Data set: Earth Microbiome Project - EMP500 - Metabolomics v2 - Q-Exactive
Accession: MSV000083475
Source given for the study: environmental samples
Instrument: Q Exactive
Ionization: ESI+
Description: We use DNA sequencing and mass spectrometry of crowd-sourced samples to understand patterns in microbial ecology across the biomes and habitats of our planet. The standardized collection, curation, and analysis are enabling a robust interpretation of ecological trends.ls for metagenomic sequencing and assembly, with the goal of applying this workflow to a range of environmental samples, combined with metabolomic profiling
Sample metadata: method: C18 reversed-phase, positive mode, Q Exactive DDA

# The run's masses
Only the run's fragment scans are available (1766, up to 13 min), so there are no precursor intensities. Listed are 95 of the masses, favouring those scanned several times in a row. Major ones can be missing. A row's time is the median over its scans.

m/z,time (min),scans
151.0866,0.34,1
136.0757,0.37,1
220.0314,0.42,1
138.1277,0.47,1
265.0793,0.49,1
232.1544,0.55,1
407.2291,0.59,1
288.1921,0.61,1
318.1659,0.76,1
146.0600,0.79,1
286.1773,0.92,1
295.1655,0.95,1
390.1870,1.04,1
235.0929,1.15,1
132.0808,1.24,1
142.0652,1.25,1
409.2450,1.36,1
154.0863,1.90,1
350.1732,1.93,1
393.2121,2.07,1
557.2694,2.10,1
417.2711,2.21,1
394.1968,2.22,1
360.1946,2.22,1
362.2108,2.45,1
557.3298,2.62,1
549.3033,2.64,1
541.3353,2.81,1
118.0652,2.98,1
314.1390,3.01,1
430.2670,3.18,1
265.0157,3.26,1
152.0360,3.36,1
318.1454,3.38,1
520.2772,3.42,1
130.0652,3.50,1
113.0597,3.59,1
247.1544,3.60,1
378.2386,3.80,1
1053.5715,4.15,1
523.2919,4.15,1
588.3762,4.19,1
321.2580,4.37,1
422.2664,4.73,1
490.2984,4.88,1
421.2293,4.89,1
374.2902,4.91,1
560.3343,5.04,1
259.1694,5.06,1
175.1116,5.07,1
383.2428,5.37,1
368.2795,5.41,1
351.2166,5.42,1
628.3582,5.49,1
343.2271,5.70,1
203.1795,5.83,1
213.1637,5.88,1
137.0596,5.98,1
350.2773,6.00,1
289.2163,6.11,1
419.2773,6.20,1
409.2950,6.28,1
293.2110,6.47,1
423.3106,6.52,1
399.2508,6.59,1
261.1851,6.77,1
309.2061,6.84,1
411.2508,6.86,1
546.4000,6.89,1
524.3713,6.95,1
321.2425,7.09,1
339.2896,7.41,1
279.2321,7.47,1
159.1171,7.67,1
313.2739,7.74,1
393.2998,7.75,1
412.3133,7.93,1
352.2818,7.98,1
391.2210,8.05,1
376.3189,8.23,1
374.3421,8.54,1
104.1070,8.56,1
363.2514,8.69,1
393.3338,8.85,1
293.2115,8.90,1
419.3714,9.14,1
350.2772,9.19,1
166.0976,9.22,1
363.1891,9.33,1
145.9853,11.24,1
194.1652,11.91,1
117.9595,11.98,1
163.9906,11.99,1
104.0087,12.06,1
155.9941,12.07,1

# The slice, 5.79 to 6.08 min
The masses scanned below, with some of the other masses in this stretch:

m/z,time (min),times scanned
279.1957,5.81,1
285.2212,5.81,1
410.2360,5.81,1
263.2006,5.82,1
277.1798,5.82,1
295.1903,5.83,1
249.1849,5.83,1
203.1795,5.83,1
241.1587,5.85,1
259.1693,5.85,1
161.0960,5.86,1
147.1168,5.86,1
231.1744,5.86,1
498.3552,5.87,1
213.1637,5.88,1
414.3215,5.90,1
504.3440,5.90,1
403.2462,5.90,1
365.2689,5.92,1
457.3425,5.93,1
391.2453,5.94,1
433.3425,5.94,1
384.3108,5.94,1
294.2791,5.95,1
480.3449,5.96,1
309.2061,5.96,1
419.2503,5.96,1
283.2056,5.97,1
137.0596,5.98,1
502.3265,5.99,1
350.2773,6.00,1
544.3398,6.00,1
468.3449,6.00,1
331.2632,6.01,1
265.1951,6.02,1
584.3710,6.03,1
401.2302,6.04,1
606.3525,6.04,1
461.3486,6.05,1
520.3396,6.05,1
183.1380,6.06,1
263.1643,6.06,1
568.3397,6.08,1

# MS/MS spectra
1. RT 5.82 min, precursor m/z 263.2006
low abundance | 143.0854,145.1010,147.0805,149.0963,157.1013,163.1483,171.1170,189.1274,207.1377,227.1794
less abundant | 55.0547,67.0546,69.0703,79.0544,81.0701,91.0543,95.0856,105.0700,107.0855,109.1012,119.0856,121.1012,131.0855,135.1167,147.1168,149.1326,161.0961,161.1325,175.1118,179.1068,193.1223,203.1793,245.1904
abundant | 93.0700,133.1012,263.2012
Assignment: Likely the lipid FA 17:3;O (C17H28O3, [M+H-H2O]+). Confidence 0.72.
Peak formulas, by exact mass: 55.0547: C4H7+ | 67.0546: C5H7+ | 69.0703: C5H9+ | 79.0544: C6H7+ | 81.0701: C6H9+ | 91.0543: C7H7+ | 93.0700: C7H9+ | 95.0856: C7H11+ | 105.0700: C8H9+ | 107.0855: C8H11+ | 109.1012: C8H13+ | 119.0856: C9H11+ | 121.1012: C9H13+ | 131.0855: C10H11+ | 133.1012: C10H13+ | 135.1167: C10H15+ | 143.0854: C11H11+ | 145.1010: C11H13+ | 147.0805: C10H11O+ | 147.1168: C11H15+ | 149.0963: C10H13O+ | 149.1326: C11H17+ | 161.0961: C11H13O+ | 161.1325: C12H17+ | 163.1483: C12H19+ | 175.1118: C12H15O+ (C5H12O lost) | 179.1068: C11H15O2+ (C6H12 lost) | 189.1274: C13H17O+ (C4H10O lost) | 193.1223: C12H17O2+ (C5H10 lost) | 203.1793: C15H23+ (C2H4O2 lost) | 207.1377: C13H19O2+ (C4H8 lost) | 227.1794: C17H23+ (2 H2O lost) | 245.1904: C17H25O+ (H2O lost) | 263.2012: C17H27O2+ precursor

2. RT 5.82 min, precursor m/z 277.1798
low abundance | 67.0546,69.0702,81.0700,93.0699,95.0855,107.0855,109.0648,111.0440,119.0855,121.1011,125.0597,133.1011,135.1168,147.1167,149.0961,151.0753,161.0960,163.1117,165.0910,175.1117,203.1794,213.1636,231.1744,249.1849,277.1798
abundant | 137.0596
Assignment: Composition C17H25O3+; not identified further. Confidence 1.00.
Peak formulas, by exact mass: 81.0700: C6H9+ | 95.0855: C7H11+ | 109.0648: C7H9O+ | 111.0440: C6H7O2+ | 135.1168: C10H15+ | 137.0596: C8H9O2+ | 147.1167: C11H15+ | 161.0960: C11H13O+ | 175.1117: C12H15O+ | 203.1794: C15H23+ (C2H2O3 lost) | 231.1744: C16H23O+ (CH2O2 lost) | 277.1798: C17H25O3+ precursor

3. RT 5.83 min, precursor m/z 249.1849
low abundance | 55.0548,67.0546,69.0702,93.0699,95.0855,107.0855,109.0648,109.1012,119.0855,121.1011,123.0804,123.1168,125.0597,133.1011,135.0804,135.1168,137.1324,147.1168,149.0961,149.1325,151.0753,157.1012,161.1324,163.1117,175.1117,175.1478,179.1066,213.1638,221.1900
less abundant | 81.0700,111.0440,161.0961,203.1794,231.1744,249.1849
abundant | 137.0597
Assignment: Composition C16H25O2+; not identified further. Confidence 0.99.
Peak formulas, by exact mass: 55.0548: C4H7+ | 67.0546: C5H7+ | 69.0702: C5H9+ | 81.0700: C6H9+ | 93.0699: C7H9+ | 95.0855: C7H11+ | 107.0855: C8H11+ | 109.0648: C7H9O+ | 109.1012: C8H13+ | 111.0440: C6H7O2+ | 119.0855: C9H11+ | 121.1011: C9H13+ | 123.1168: C9H15+ | 125.0597: C7H9O2+ | 133.1011: C10H13+ | 135.0804: C9H11O+ | 135.1168: C10H15+ | 137.0597: C8H9O2+ | 137.1324: C10H17+ | 147.1168: C11H15+ | 149.0961: C10H13O+ | 161.0961: C11H13O+ (C5H12O lost) | 161.1324: C12H17+ (C4H8O2 lost) | 163.1117: C11H15O+ (C5H10O lost) | 175.1117: C12H15O+ (C4H10O lost) | 179.1066: C11H15O2+ (C5H10 lost) | 203.1794: C15H23+ (CH2O2 lost) | 213.1638: C16H21+ (2 H2O lost) | 221.1900: C15H25O+ (CO lost) | 231.1744: C16H23O+ (H2O lost) | 249.1849: C16H25O2+ precursor

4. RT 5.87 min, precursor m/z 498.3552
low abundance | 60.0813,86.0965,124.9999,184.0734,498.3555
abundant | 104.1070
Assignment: C24H53NO7P+; most likely C24H52NO7P as [M+H]+. No structure assigned. Confidence 0.98. Likely class: Glycerophospholipids.
Peak formulas, by exact mass: 60.0813: C3H10N+ | 86.0965: C5H12N+ | 104.1070: C5H14NO+ | 124.9999: C2H6O4P+ | 184.0734: C5H15NO4P+ | 498.3555: C24H53NO7P+ precursor

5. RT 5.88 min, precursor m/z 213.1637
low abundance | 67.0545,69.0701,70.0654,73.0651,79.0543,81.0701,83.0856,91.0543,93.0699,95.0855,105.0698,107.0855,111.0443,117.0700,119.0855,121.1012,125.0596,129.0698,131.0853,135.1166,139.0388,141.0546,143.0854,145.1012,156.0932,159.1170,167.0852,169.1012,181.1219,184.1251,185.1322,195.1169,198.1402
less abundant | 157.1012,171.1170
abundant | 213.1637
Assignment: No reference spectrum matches. No confident formula. Precursor loses C2H4 to 185.1322, C3H6 to 171.1170, C4H8 to 157.1012, C5H8 to 145.1012. Small ions: 171.1170 C13H15+, 169.1012 C13H13+, 159.1170 C12H15+, 157.1012 C12H13+, 145.1012 C11H13+, 143.0854 C11H11+, 135.1166 C10H15+, 131.0853 C10H11+, 129.0698 C10H9+, 121.1012 C9H13+, 119.0855 C9H11+, 117.0700 C9H9+, 107.0855 C8H11+, 105.0698 C8H9+, 95.0855 C7H11+, 93.0699 C7H9+, 91.0543 C7H7+, 83.0856 C6H11+, 81.0701 C6H9+, 79.0543 C6H7+, 69.0701 C5H9+, 67.0545 C5H7+. Possible markers: 91.0543 (benzyl or tropylium).

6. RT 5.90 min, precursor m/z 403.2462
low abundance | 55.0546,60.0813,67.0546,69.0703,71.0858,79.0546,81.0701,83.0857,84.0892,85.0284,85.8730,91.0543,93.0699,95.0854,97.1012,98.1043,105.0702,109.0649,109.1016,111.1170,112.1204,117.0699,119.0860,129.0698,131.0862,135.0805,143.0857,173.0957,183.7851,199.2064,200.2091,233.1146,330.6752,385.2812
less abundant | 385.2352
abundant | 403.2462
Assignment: [M+Na]+ of C22H36O5; best candidate, uncertain: Limaprost, CCCCC(C)CC(O)C=CC1C(O)CC(=O)C1CCCCC=CC(=O)O. Confidence 0.56. Likely class: Fatty Acyls.
Peak formulas, by exact mass: 55.0546: C4H7+ | 67.0546: C5H7+ | 69.0703: C5H9+ | 71.0858: C5H11+ | 79.0546: C6H7+ | 81.0701: C6H9+ | 83.0857: C6H11+ | 85.0284: C4H5O2+ | 91.0543: C7H7+ | 93.0699: C7H9+ | 95.0854: C7H11+ | 97.1012: C7H13+ | 105.0702: C8H9+ | 109.0649: C7H9O+ | 109.1016: C8H13+ | 111.1170: C8H15+ | 117.0699: C9H9+ | 119.0860: C9H11+ | 129.0698: C10H9+ | 131.0862: C10H11+ | 135.0805: C9H11O+ | 143.0857: C11H11+ | 173.0957: C12H13O+ | 199.2064: C13H27O+ | 233.1146: C12H18NaO3+ | 385.2352: C22H34NaO4+ (H2O lost) | 403.2462: C22H36NaO5+ precursor
Chance of each structure for C22H36O5 [M+Na]+: 56% Limaprost, CCCCC(C)CC(O)C=CC1C(O)CC(=O)C1CCCCC=CC(=O)O | 5% 16,16-dimethyl Prostaglandin E2, CCCCC(C)(C)C(O)C=CC1C(O)CC(=O)C1CC=CCCCC(=O)O | 39% other

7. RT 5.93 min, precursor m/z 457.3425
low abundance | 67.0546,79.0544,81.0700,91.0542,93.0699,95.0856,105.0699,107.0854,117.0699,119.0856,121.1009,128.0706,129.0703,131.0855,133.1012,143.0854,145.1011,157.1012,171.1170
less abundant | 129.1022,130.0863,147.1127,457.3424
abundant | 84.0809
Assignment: Tentatively the lipid FA 22:6 amide of lysine (C28H44N2O3, [M+H]+). Confidence 0.53.
Peak formulas, by exact mass: 67.0546: C5H7+ | 79.0544: C6H7+ | 84.0809: C5H10N+ | 91.0542: C7H7+ | 93.0699: C7H9+ | 105.0699: C8H9+ | 128.0706: C6H10NO2+ | 129.1022: C6H13N2O+ | 130.0863: C6H12NO2+ | 131.0855: C10H11+ | 147.1127: C6H15N2O2+ | 457.3424: C28H45N2O3+ precursor

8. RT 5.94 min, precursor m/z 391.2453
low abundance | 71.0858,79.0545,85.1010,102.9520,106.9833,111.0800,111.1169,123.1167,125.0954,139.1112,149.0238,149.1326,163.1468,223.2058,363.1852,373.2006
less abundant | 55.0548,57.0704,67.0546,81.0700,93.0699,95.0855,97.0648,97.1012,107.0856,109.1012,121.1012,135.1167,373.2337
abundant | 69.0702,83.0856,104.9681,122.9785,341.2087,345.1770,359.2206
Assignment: Tentative composition C21H36NaO5+. This ion alone may not settle the call. Confidence 0.87.
Peak formulas, by exact mass: 55.0548: C4H7+ | 57.0704: C4H9+ | 67.0546: C5H7+ | 69.0702: C5H9+ | 71.0858: C5H11+ | 79.0545: C6H7+ | 81.0700: C6H9+ | 83.0856: C6H11+ | 85.1010: C6H13+ | 93.0699: C7H9+ | 95.0855: C7H11+ | 97.0648: C6H9O+ | 97.1012: C7H13+ | 107.0856: C8H11+ | 109.1012: C8H13+ | 111.0800: C7H11O+ | 111.1169: C8H15+ | 121.1012: C9H13+ | 123.1167: C9H15+ | 125.0954: C8H13O+ | 135.1167: C10H15+ | 139.1112: C9H15O+ | 149.0238: C8H5O3+ | 149.1326: C11H17+ | 223.2058: C15H27O+ | 359.2206: C20H32NaO4+ (CH4O lost) | 373.2337: C21H34NaO4+ (H2O lost)

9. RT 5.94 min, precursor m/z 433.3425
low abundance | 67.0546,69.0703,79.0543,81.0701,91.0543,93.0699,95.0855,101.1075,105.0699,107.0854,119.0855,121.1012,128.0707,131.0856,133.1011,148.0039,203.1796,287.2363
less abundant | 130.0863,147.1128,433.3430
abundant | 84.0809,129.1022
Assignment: Lipid FA 20:4 amide of lysine (C26H44N2O3, [M+H]+), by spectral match.
Peak formulas, by exact mass: 67.0546: C5H7+ | 69.0703: C5H9+ | 79.0543: C6H7+ | 81.0701: C6H9+ | 84.0809: C5H10N+ | 91.0543: C7H7+ | 93.0699: C7H9+ | 95.0855: C7H11+ | 101.1075: C5H13N2+ | 105.0699: C8H9+ | 107.0854: C8H11+ | 119.0855: C9H11+ | 121.1012: C9H13+ | 128.0707: C6H10NO2+ | 129.1022: C6H13N2O+ | 130.0863: C6H12NO2+ | 131.0856: C10H11+ | 133.1011: C10H13+ | 147.1128: C6H15N2O2+ | 203.1796: C15H23+ | 287.2363: C20H31O+ | 433.3430: C26H45N2O3+ precursor

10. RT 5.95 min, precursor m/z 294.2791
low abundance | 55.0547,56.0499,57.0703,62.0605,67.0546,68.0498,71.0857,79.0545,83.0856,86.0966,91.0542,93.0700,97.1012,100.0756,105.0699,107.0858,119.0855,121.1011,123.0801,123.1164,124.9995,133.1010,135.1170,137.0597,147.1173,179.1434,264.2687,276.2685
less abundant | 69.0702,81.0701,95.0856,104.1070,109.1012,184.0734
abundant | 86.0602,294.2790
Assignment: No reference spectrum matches. No confident formula. Precursor loses H2O to 276.2685, CH2O to 264.2687. Small ions: 135.1170 C10H15+, 123.1164 C9H15+, 123.0801 C8H11O+, 121.1011 C9H13+, 109.1012 C8H13+, 107.0858 C8H11+, 104.1070 C5H14NO+, 100.0756 C5H10NO+, 97.1012 C7H13+, 95.0856 C7H11+, 93.0700 C7H9+, 91.0542 C7H7+, 86.0966 C5H12N+, 86.0602 C4H8NO+, 83.0856 C6H11+, 81.0701 C6H9+, 79.0545 C6H7+, 71.0857 C5H11+, 69.0702 C5H9+, 68.0498 C4H6N+, 67.0546 C5H7+, 62.0605 C2H8NO+, 57.0703 C4H9+, 56.0499 C3H6N+, 55.0547 C4H7+. Possible markers: 104.1070 (choline).

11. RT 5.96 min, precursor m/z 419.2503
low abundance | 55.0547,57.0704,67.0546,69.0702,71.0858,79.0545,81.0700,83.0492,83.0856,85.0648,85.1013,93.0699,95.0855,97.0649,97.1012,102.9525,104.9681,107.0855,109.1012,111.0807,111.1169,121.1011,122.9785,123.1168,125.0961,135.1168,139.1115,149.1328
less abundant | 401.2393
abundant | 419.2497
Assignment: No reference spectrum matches. No confident formula. Precursor loses H2O to 401.2393. Small ions: 149.1328 C11H17+, 135.1168 C10H15+, 123.1168 C9H15+, 121.1011 C9H13+, 111.1169 C8H15+, 109.1012 C8H13+, 107.0855 C8H11+, 97.1012 C7H13+, 97.0649 C6H9O+, 95.0855 C7H11+, 93.0699 C7H9+, 85.1013 C6H13+, 83.0856 C6H11+, 81.0700 C6H9+, 79.0545 C6H7+, 71.0858 C5H11+, 69.0702 C5H9+, 67.0546 C5H7+, 57.0704 C4H9+, 55.0547 C4H7+.

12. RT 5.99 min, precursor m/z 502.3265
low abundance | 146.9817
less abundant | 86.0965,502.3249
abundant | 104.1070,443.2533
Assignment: C24H50NNaO6P+; most likely C24H50NO6P as [M+Na]+. No structure assigned. Confidence 1.00.
Peak formulas, by exact mass: 86.0965: C5H12N+ | 104.1070: C5H14NO+ | 146.9817: C2H5NaO4P+ | 443.2533: C21H41NaO6P+ (C3H9N lost) | 502.3249: C24H50NNaO6P+ precursor

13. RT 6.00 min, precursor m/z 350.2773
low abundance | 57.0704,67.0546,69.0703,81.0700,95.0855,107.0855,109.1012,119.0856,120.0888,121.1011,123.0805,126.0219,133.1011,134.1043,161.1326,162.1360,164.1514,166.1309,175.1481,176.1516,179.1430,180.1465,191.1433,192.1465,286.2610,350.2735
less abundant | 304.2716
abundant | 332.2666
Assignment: Composition C22H37O3+; not identified further. What was isolated is the M+1 isotope of that ion.

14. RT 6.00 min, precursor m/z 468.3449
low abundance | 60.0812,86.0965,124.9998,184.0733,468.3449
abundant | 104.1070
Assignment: Composition C23H51NO6P+; not identified further. Confidence 0.99. Likely class: Glycerophospholipids. Possibly formed in the source.
Peak formulas, by exact mass: 60.0812: C3H10N+ | 86.0965: C5H12N+ | 104.1070: C5H14NO+ | 124.9998: C2H6O4P+ | 184.0733: C5H15NO4P+ | 468.3449: C23H51NO6P+ precursor

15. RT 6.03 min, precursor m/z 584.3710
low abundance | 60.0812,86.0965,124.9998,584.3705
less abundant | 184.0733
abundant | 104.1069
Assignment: Tentative composition C31H55NO7P+. Confidence 0.78. Likely class: Glycerophospholipids.
Peak formulas, by exact mass: 60.0812: C3H10N+ | 86.0965: C5H12N+ | 104.1069: C5H14NO+ | 124.9998: C2H6O4P+ | 184.0733: C5H15NO4P+ | 584.3705: C31H55NO7P+ precursor

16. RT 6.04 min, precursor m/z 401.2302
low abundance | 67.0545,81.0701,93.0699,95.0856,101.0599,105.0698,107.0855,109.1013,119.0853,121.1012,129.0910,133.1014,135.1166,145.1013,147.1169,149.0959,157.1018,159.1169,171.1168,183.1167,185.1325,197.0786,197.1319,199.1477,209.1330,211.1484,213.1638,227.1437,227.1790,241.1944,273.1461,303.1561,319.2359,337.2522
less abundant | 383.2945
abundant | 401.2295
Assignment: Tentative composition C22H34NaO5+. Confidence 0.55.
Peak formulas, by exact mass: 67.0545: C5H7+ | 81.0701: C6H9+ | 93.0699: C7H9+ | 95.0856: C7H11+ | 101.0599: C5H9O2+ | 105.0698: C8H9+ | 107.0855: C8H11+ | 109.1013: C8H13+ | 119.0853: C9H11+ | 121.1012: C9H13+ | 129.0910: C7H13O2+ | 133.1014: C10H13+ | 135.1166: C10H15+ | 145.1013: C11H13+ | 147.1169: C11H15+ | 149.0959: C10H13O+ | 157.1018: C12H13+ | 159.1169: C12H15+ | 171.1168: C13H15+ | 183.1167: C14H15+ | 185.1325: C14H17+ | 197.0786: C8H14NaO4+ | 197.1319: C15H17+ | 199.1477: C15H19+ | 209.1330: C16H17+ | 211.1484: C16H19+ | 213.1638: C16H21+ | 227.1437: C16H19O+ | 227.1790: C17H23+ | 241.1944: C18H25+ | 273.1461: C15H22NaO3+ | 303.1561: C16H24NaO4+ (C6H10O lost) | 401.2295: C22H34NaO5+ precursor

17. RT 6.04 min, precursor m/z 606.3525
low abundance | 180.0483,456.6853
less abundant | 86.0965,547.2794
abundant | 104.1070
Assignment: Tentatively the lipid LPC 23:5 (C31H54NO7P, [M+Na]+). Confidence 0.52.
Peak formulas, by exact mass: 86.0965: C5H12N+ | 104.1070: C5H14NO+ | 547.2794: C28H45NaO7P+ (C3H9N lost)

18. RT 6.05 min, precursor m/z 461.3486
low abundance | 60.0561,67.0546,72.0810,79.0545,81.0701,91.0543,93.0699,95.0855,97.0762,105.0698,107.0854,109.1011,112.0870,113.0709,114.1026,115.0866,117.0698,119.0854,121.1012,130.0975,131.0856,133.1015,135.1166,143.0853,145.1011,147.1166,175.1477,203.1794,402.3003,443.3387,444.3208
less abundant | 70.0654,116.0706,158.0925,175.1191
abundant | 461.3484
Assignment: Likely the lipid FA 20:4 amide of arginine (C26H44N4O3, [M+H]+). Confidence 0.79.
Peak formulas, by exact mass: 67.0546: C5H7+ | 70.0654: C4H8N+ | 72.0810: C4H10N+ | 79.0545: C6H7+ | 81.0701: C6H9+ | 91.0543: C7H7+ | 93.0699: C7H9+ | 95.0855: C7H11+ | 97.0762: C5H9N2+ | 105.0698: C8H9+ | 107.0854: C8H11+ | 109.1011: C8H13+ | 112.0870: C5H10N3+ | 113.0709: C5H9N2O+ | 114.1026: C5H12N3+ | 115.0866: C5H11N2O+ | 116.0706: C5H10NO2+ | 117.0698: C9H9+ | 119.0854: C9H11+ | 121.1012: C9H13+ | 130.0975: C5H12N3O+ | 131.0856: C10H11+ | 133.1015: C10H13+ | 135.1166: C10H15+ | 143.0853: C11H11+ | 145.1011: C11H13+ | 147.1166: C11H15+ | 158.0925: C6H12N3O2+ | 175.1191: C6H15N4O2+ | 175.1477: C13H19+ | 203.1794: C15H23+ | 402.3003: C25H40NO3+ (CH5N3 lost) | 443.3387: C26H43N4O2+ (H2O lost) | 444.3208: C26H42N3O3+ (NH3 lost) | 461.3484: C26H45N4O3+ precursor

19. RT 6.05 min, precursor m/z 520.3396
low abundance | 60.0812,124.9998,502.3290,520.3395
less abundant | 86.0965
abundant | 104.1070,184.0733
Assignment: LPC 18:2, C26H50NO7P, [M+H]+; lysophosphatidylcholine by its class-specific fragments.
Peak formulas, by exact mass: 60.0812: C3H10N+ | 86.0965: C5H12N+ | 104.1070: C5H14NO+ | 124.9998: C2H6O4P+ | 184.0733: C5H15NO4P+ | 520.3395: C26H51NO7P+ precursor

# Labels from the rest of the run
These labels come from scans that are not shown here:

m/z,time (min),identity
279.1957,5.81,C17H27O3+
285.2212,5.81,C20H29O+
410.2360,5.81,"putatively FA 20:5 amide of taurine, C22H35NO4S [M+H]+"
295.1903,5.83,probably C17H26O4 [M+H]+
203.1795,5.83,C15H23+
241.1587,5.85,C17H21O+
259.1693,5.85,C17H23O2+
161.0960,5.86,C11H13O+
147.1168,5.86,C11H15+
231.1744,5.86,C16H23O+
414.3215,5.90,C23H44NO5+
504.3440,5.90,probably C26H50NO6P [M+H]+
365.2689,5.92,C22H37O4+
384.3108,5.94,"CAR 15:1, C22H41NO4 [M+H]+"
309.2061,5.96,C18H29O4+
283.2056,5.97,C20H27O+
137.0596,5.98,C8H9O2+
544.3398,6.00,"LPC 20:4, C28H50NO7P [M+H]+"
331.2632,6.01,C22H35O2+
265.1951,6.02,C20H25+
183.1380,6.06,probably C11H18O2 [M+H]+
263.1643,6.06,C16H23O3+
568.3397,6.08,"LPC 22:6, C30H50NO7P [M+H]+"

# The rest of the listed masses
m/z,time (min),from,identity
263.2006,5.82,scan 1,"likely FA 17:3;O, C17H28O3 [M+H-H2O]+"
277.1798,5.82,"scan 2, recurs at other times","C17H25O3+ (perhaps background, or a peak's tail)"
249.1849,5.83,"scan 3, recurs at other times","C16H25O2+ (perhaps background, or a peak's tail)"
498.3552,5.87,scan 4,probably C24H52NO7P [M+H]+
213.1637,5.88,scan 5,unlabelled
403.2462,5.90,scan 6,"tentatively Limaprost, C22H36O5 [M+Na]+"
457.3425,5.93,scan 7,"tentatively FA 22:6 amide of lysine, C28H44N2O3 [M+H]+"
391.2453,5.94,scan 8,tentatively C21H36NaO5+
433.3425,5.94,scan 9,"putatively FA 20:4 amide of lysine, C26H44N2O3 [M+H]+"
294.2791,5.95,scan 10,unlabelled
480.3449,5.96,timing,probably [M+H]+ of the molecule that gives 502.3265 (C24H50NO6P)
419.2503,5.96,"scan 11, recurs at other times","unlabelled (perhaps background, or a peak's tail)"
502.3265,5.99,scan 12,probably C24H50NO6P [M+Na]+
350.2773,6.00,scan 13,perhaps an isotope peak of C22H37O3+
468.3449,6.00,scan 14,C23H51NO6P+
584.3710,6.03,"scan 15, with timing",probably [M+H]+ of the molecule that gives 606.3525 (tentatively LPC 23:5)
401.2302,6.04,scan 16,tentatively C22H34NaO5+
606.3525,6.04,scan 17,"tentatively LPC 23:5, C31H54NO7P [M+Na]+"
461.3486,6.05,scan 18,"likely FA 20:4 amide of arginine, C26H44N4O3 [M+H]+"
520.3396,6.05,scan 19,"LPC 18:2, C26H50NO7P [M+H]+"

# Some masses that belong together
- At 5.99 min, 2 masses probably come from one molecule, C24H50NO6P: 502.3265 [M+Na]+ and 480.3449 [M+H]+.
- At 6.04 min, 2 masses probably come from one molecule, tentatively LPC 23:5 (C31H54NO7P): 606.3525 [M+Na]+ and 584.3710 [M+H]+.